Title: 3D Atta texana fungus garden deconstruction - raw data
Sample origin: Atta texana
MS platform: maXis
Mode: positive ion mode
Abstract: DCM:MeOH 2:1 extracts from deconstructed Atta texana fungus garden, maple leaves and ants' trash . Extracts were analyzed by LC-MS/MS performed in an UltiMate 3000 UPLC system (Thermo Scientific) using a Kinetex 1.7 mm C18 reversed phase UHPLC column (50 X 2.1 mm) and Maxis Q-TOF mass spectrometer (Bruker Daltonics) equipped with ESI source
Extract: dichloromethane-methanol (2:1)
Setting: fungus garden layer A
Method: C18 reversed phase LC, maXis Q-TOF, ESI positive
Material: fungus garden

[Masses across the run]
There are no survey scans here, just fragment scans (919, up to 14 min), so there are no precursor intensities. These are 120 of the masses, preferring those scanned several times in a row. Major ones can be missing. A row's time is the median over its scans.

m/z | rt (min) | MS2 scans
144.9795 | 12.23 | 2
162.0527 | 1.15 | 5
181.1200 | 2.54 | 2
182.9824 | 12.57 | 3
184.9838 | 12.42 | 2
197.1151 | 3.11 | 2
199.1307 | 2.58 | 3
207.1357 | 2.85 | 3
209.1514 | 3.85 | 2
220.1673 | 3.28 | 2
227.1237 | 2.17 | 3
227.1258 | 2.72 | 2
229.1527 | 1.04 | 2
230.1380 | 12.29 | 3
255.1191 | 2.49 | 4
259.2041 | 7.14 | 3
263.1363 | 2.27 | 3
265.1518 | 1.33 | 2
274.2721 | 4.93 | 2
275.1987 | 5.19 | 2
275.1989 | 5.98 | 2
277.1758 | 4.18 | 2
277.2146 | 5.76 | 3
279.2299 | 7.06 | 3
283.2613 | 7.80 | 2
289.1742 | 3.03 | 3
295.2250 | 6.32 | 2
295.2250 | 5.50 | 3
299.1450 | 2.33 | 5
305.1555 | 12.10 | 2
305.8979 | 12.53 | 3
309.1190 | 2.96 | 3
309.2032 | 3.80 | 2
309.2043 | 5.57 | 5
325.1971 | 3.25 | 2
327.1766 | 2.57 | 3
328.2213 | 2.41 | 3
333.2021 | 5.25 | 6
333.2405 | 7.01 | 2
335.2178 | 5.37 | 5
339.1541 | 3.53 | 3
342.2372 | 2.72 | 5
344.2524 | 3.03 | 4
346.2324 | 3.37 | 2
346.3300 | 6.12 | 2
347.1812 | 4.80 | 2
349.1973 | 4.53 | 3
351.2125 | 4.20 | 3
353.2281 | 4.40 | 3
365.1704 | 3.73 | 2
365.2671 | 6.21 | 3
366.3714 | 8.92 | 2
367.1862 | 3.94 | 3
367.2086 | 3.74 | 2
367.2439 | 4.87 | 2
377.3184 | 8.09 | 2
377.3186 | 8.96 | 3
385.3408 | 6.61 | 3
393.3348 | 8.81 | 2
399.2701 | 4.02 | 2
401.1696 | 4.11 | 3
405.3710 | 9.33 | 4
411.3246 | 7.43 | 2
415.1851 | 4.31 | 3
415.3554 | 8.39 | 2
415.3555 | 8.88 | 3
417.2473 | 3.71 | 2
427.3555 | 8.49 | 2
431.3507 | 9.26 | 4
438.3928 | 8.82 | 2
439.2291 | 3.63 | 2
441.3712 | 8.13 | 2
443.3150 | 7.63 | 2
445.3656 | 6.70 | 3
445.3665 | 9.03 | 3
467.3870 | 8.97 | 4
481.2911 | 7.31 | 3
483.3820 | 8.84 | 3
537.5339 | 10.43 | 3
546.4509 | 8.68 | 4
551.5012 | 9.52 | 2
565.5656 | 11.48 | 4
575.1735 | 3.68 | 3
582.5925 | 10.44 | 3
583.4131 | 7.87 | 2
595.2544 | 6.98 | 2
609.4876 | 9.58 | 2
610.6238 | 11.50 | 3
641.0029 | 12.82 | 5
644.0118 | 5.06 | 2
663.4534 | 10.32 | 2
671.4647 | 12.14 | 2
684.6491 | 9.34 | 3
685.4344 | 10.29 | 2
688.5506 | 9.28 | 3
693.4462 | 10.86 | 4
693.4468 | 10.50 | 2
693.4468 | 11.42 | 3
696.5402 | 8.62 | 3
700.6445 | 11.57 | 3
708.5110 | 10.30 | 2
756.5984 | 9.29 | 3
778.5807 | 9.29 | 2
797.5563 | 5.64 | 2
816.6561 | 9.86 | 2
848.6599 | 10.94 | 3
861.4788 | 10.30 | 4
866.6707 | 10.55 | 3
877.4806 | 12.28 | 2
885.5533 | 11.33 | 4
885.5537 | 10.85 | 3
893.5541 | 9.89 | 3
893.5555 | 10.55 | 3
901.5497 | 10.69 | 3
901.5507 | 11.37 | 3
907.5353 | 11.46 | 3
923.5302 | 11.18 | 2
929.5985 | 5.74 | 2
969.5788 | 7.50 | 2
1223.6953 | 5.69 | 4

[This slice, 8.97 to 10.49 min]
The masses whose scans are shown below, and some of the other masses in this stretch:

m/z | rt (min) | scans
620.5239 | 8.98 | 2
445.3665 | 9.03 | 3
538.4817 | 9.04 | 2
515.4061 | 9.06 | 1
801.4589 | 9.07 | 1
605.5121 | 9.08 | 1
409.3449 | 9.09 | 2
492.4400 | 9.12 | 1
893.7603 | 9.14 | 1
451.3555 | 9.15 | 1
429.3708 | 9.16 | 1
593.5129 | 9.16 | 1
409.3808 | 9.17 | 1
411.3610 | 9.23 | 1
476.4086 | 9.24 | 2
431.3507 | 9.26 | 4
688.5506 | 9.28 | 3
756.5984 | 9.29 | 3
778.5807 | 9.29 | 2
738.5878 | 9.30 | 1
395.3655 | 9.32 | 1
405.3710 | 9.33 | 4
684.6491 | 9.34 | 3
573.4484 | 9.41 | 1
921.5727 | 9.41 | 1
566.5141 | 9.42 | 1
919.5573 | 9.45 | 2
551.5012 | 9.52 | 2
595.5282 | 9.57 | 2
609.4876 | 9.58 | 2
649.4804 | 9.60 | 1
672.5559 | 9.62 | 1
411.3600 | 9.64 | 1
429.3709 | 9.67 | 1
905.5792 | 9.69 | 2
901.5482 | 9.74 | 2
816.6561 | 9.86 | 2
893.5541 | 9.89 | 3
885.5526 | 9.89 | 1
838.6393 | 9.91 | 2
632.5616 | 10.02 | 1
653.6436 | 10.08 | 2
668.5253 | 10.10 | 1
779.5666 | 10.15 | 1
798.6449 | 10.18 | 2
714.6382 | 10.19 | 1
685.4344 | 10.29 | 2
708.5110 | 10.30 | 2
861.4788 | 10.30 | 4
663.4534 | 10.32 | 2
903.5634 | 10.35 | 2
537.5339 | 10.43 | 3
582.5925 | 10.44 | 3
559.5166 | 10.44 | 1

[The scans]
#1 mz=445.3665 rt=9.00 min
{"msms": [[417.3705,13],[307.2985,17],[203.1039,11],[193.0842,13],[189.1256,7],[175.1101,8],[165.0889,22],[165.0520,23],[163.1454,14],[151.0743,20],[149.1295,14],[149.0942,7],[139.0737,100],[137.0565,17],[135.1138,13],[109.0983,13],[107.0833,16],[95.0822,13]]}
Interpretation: Best ion formula, uncertain: C29H49O3+. A better scan would help confirm this. Much of the strong signal is not assigned to this ion.

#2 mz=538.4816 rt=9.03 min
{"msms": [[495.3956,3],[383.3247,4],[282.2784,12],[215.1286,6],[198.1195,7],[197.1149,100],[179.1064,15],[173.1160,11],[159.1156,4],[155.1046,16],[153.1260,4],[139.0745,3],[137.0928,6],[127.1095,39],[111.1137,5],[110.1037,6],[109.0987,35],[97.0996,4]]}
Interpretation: Best ion formula, uncertain: C33H64NO4+. A better scan would help confirm this. Much of the strong signal is not assigned to this ion.

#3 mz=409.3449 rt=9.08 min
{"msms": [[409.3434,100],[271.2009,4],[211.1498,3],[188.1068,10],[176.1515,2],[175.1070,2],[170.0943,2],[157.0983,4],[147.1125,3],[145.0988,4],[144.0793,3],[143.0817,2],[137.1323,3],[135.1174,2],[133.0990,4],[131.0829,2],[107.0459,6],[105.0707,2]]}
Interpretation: By mass alone: 147.1125 C6H15N2O2+, 143.0817 C6H11N2O2+, 137.1323 C10H17+, 135.1174 C10H15+.

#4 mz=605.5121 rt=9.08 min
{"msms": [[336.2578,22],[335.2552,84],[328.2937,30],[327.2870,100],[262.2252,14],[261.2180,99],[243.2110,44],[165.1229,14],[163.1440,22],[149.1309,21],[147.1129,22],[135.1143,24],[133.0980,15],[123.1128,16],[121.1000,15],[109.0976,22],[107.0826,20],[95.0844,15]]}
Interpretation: By mass alone: 165.1229 C6H17N2O3+, 163.1440 C7H19N2O2+, 147.1129 C6H15N2O2+.

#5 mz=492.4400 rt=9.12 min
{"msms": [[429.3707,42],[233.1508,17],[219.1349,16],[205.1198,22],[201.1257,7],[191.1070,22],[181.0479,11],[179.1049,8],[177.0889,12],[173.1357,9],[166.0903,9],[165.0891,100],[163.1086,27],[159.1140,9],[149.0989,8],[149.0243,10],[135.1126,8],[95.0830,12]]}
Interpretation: Best ion formula, uncertain: C31H58NO3+. Much of the strong signal is not assigned to this ion.

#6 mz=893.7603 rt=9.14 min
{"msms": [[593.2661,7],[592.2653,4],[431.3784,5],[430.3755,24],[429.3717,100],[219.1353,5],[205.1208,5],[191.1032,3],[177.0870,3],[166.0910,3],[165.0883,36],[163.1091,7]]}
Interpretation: Best ion formula, uncertain: C58H101O6+. A better scan would help confirm this. (p = 0.81).
Fragment ions: 429.3717 C29H49O2+

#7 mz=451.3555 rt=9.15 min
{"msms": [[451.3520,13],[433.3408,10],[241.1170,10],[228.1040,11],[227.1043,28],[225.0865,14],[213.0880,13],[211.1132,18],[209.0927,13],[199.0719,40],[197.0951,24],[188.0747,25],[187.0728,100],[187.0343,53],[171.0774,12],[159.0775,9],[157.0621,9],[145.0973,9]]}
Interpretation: Best ion formula, uncertain: C29H48NaO2+. This ion alone may not settle the call. (p = 0.68).
Fragment ions: 157.0621 C9H10NaO+; 159.0775 C9H12NaO+; 171.0774 C10H12NaO+; 187.0728 C10H12NaO2+; 199.0719 C11H12NaO2+; 209.0927 C13H14NaO+; 213.0880 C12H14NaO2+; 227.1043 C13H16NaO2+; 451.3520 precursor

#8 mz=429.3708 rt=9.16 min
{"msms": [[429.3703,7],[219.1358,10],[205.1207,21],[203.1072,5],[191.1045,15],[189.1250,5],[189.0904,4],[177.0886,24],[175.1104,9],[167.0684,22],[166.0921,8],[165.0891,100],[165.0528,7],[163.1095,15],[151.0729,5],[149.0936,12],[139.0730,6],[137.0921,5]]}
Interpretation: Best ion formula, uncertain: C29H49O2+. A better scan would help confirm this. Much of the strong signal is not assigned to this ion.

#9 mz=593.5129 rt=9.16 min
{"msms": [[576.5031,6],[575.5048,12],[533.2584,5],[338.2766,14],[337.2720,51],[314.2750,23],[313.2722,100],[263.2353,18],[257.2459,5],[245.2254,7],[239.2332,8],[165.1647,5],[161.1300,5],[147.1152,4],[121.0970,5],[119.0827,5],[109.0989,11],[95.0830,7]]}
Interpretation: Best ion formula, uncertain: C37H69O5+.
Fragment ions: 245.2254 C18H29+; 257.2459 C16H33O2+; 313.2722 C19H37O3+; 337.2720 C21H37O3+; 575.5048 C37H67O4+ loss of H2O

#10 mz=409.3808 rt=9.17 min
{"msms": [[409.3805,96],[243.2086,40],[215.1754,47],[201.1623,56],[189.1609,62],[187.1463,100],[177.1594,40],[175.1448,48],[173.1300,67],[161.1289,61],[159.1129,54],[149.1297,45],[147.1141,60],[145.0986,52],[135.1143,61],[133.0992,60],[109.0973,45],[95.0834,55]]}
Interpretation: Best ion formula, uncertain: C30H49+. A better scan would help confirm this. Much of the strong signal is not assigned to this ion.

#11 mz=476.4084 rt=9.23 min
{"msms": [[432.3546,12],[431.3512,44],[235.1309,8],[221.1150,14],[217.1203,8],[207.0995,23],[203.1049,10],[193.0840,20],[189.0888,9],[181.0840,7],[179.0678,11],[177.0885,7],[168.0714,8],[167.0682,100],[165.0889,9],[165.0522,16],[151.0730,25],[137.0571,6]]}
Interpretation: Best ion formula, uncertain: C30H54NO3+. A better scan would help confirm this. Much of the strong signal is not assigned to this ion.

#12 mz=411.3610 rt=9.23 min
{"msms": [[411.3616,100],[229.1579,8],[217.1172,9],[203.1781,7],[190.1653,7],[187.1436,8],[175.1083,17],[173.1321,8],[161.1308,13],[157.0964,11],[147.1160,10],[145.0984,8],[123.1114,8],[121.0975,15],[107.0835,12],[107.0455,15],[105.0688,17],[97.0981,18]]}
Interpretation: Best ion formula, uncertain: C29H47O+.

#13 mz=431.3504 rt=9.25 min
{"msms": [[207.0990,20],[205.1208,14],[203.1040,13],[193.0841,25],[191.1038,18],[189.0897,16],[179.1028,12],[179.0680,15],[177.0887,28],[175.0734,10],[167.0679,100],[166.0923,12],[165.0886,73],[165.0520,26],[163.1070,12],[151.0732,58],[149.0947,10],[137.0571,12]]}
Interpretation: Best ion formula, uncertain: C28H47O3+. A better scan would help confirm this. Much of the strong signal is not assigned to this ion.

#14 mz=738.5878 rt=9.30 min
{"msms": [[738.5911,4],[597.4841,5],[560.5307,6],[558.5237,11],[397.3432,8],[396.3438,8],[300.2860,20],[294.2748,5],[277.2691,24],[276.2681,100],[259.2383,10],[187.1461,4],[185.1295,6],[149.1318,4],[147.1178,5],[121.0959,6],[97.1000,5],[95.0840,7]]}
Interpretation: Likely the lipid HexCer 37:3;O2 (C43H79NO8, [M+H]+). A better scan would help confirm this. (p = 0.70).
Fragment ions: 149.1318 C11H17+; 276.2681 C19H34N+; 558.5237 C37H68NO2+ loss of C6H12O6; 738.5911 precursor

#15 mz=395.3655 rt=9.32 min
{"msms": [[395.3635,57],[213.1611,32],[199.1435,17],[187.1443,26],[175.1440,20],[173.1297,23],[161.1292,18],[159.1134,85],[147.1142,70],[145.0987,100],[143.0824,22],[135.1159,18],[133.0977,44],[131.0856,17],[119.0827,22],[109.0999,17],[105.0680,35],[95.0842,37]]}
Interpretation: By mass alone: 135.1159 C10H15+, 131.0856 C10H11+.

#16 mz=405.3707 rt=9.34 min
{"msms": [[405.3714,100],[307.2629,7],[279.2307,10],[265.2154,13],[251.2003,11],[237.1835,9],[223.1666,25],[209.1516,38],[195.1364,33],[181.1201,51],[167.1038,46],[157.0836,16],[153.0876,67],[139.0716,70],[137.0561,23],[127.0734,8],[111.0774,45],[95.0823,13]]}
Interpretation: Best ion formula, uncertain: C27H49O2+. A better scan would help confirm this. Much of the strong signal is not assigned to this ion.

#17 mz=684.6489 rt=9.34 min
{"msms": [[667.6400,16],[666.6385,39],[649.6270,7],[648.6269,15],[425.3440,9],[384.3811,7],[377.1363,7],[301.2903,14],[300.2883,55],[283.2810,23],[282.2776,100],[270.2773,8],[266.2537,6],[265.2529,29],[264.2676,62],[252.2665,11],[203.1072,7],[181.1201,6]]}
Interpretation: Tentatively the lipid Cer 42:0;O4 (C42H85NO5, [M+H]+). (p = 0.52).
Fragment ions: 264.2676 C18H34N+; 265.2529 C18H33O+; 282.2776 C18H36NO+; 300.2883 C18H38NO2+; 648.6269 C42H82NO3+ loss of 2 H2O; 666.6385 C42H84NO4+ loss of H2O

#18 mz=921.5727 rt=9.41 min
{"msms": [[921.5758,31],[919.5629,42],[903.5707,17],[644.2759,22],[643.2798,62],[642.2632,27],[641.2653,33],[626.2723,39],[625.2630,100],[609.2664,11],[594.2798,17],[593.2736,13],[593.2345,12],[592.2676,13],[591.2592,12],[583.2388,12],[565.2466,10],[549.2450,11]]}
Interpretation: Best ion formula, uncertain: C55H77N4O8+. This ion alone may not settle the call.

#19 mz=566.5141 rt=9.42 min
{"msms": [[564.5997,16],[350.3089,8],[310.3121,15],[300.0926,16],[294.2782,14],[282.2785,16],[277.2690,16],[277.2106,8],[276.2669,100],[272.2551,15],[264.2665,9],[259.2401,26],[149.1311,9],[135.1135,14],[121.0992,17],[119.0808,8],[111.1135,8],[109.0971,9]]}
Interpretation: Ion formula C35H68NO4+; adduct and structure open.

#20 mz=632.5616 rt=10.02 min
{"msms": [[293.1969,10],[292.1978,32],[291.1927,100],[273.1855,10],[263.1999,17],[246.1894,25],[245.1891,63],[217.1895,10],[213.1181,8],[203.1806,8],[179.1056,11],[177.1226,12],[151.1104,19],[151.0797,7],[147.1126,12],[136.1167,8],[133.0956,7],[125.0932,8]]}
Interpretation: By mass alone: 147.1126 C6H15N2O2+.

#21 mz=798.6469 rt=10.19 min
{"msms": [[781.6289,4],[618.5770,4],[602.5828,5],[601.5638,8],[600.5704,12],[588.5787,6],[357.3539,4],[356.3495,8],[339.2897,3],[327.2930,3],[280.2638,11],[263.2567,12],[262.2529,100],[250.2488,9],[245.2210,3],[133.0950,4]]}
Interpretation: Likely formula C46H87NO9 ([M+H]+, ion C46H88NO9+). (p = 0.82). Class: Sphingolipids.
Fragment ions: 262.2529 C18H32N+; 280.2638 C18H34NO+; 600.5704 C40H74NO2+ loss of C6H14O7

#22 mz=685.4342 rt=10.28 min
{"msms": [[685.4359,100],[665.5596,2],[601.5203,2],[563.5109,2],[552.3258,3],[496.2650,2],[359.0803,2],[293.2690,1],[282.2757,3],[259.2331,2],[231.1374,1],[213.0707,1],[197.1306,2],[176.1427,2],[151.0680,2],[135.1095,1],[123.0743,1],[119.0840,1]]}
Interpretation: Ion formula C42H63NaO4P+; adduct and structure open. This ion alone may not settle the call.

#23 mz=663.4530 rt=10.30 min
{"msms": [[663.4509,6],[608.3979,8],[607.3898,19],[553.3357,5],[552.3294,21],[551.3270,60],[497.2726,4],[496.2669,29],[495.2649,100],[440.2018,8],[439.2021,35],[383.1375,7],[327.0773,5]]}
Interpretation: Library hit: Tris(2,4-di-tert-butylphenyl)phosphate; C42H63O4P; [M+H]+; CC(C)(C)c1ccc(OP(=O)(Oc2ccc(C(C)(C)C)cc2C(C)(C)C)Oc2ccc(C(C)(C)C)cc2C(C)(C)C)c(C(C)(C)C)c1. Belongs to Organic acids and derivatives > Organic phosphoric acids and derivatives.
Fragment ions: 327.0773 C18H16O4P+; 439.2021 C26H32O4P+; 495.2649 C30H40O4P+ loss of C12H24; 551.3270 C34H48O4P+ loss of C8H16; 607.3898 C38H56O4P+ loss of C4H8; 663.4509 precursor

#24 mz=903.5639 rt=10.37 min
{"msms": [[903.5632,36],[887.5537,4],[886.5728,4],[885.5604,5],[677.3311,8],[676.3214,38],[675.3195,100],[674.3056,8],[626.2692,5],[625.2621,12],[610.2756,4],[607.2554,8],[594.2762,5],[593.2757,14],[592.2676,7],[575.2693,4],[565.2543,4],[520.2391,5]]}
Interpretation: Likely formula C55H74N4O7 ([M+H]+, ion C55H75N4O7+). A better scan would help confirm this. (p = 0.82).
Fragment ions: 592.2676 C37H38NO6+; 593.2757 C35H37N4O5+; 607.2554 C35H35N4O6+; 625.2621 C35H37N4O7+; 675.3195 C40H43N4O6+; 677.3311 C40H45N4O6+; 903.5632 precursor

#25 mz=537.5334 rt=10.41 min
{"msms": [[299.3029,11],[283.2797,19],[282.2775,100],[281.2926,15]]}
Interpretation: Tentatively N-[2-(hexadecanoylamino)ethyl]hexadecanamide, CCCCCCCCCCCCCCCC(=O)NCCNC(=O)CCCCCCCCCCCCCCC or a related isomer (C34H68N2O2, [M+H]+). (p = 0.61). Class: Fatty Acyls. A better scan would help confirm this.
Fragment ions: 282.2775 C18H36NO+

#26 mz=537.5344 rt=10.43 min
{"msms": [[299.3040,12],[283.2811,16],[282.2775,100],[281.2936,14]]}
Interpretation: Tentatively N-[2-(hexadecanoylamino)ethyl]hexadecanamide, CCCCCCCCCCCCCCCC(=O)NCCNC(=O)CCCCCCCCCCCCCCC or a related isomer (C34H68N2O2, [M+H]+). (p = 0.68). Class: Fatty Acyls.
Fragment ions: 281.2936 C18H37N2+; 282.2775 C18H36NO+; 299.3040 C18H39N2O+

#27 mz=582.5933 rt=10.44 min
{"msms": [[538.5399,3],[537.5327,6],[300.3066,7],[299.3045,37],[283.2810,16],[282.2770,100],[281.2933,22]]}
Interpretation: Best ion formula, uncertain: C36H76N3O2+. A better scan would help confirm this.

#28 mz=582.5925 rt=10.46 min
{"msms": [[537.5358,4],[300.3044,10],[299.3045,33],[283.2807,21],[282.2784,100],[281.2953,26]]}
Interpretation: Likely N-[2-(hexadecanoylamino)ethyl]octadecanamide, CCCCCCCCCCCCCCCCCC(=O)NCCNC(=O)CCCCCCCCCCCCCCC or a close isomer (C36H72N2O2, [M+NH4]+). (p = 0.71).
Fragment ions: 281.2953 C18H37N2+; 282.2784 C18H36NO+; 299.3045 C18H39N2O+; 537.5358 C34H69N2O2+ loss of C2H7N

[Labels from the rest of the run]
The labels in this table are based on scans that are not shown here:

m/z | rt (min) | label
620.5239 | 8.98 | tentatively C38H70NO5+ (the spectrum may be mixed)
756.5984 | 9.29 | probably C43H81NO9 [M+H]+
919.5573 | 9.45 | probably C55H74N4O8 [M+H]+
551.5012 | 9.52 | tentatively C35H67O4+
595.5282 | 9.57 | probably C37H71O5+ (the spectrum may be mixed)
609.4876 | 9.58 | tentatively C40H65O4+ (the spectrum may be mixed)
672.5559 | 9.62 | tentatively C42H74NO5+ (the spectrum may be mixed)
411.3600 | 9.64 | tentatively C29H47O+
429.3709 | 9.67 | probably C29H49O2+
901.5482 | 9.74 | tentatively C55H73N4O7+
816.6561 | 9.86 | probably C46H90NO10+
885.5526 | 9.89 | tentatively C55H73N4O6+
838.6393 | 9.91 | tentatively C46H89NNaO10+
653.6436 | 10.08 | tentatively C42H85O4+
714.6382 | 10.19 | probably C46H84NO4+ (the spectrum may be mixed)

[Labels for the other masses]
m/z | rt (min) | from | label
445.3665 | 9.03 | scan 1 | tentatively C29H49O3+ (the spectrum may be mixed)
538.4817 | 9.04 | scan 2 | tentatively C33H64NO4+ (the spectrum may be mixed)
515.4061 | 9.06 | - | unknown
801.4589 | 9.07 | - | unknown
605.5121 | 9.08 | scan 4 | unknown
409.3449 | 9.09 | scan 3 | unknown
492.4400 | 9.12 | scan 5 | tentatively C31H58NO3+ (the spectrum may be mixed)
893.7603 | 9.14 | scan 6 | tentatively C58H101O6+
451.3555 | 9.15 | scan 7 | tentatively C29H48NaO2+
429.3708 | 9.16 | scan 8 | tentatively C29H49O2+ (the spectrum may be mixed)
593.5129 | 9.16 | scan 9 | tentatively C37H69O5+
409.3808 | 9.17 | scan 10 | tentatively C30H49+ (the spectrum may be mixed)
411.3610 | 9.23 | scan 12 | tentatively C29H47O+
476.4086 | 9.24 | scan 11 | tentatively C30H54NO3+ (the spectrum may be mixed)
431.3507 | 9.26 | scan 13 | tentatively C28H47O3+ (the spectrum may be mixed)
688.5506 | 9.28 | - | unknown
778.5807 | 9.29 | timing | probably [M+Na]+ of the molecule that gives 756.5984 (C43H81NO9)
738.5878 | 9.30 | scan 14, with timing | likely HexCer 37:3;O2, C43H79NO8 [M+H]+, though it may just be [M+H-H2O]+ of the molecule that gives 756.5984 (C43H81NO9)
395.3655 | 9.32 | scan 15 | unknown
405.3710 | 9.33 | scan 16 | tentatively C27H49O2+ (the spectrum may be mixed)
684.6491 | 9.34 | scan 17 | tentatively Cer 42:0;O4, C42H85NO5 [M+H]+
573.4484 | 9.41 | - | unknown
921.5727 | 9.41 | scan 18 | tentatively C55H77N4O8+
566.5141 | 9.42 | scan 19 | probably C35H68NO4+
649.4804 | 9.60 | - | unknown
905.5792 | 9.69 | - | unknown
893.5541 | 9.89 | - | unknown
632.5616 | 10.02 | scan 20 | unknown
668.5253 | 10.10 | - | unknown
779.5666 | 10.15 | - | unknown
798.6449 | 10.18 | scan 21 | probably C46H87NO9 [M+H]+
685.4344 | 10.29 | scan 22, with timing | probably [M+Na]+ of the molecule that gives 663.4534 (putatively Tris(2,4-di-tert-butylphenyl)phosphate), usually a lab contaminant
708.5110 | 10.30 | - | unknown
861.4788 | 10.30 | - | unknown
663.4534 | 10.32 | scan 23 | putatively Tris(2,4-di-tert-butylphenyl)phosphate, C42H63O4P [M+H]+, usually a lab contaminant
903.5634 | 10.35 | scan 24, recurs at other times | probably C55H74N4O7 [M+H]+ (perhaps background, or a peak's tail)
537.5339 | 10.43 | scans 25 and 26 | tentatively N-[2-(hexadecanoylamino)ethyl]hexadecanamide or an isomer, C34H68N2O2 [M+H]+, usually a lab contaminant
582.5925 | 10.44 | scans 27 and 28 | likely N-[2-(hexadecanoylamino)ethyl]octadecanamide or an isomer, C36H72N2O2 [M+NH4]+, usually a lab contaminant
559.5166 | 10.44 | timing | probably [M+Na]+ of the molecule that gives 537.5339 (tentatively N-[2-(hexadecanoylamino)ethyl]hexadecanamide or an isomer), usually a lab contaminant

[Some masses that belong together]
- At 9.29 min, 2 masses probably come from one molecule, C43H81NO9: 756.5984 [M+H]+ and 778.5807 [M+Na]+.
- At 10.32 min, 2 masses probably come from one molecule, putatively Tris(2,4-di-tert-butylphenyl)phosphate (C42H63O4P), usually a lab contaminant: 663.4534 [M+H]+ and 685.4344 [M+Na]+.
- At 10.43 min, 2 masses probably come from one molecule, tentatively N-[2-(hexadecanoylamino)ethyl]hexadecanamide or an isomer (C34H68N2O2), usually a lab contaminant: 537.5339 [M+H]+ and 559.5166 [M+Na]+.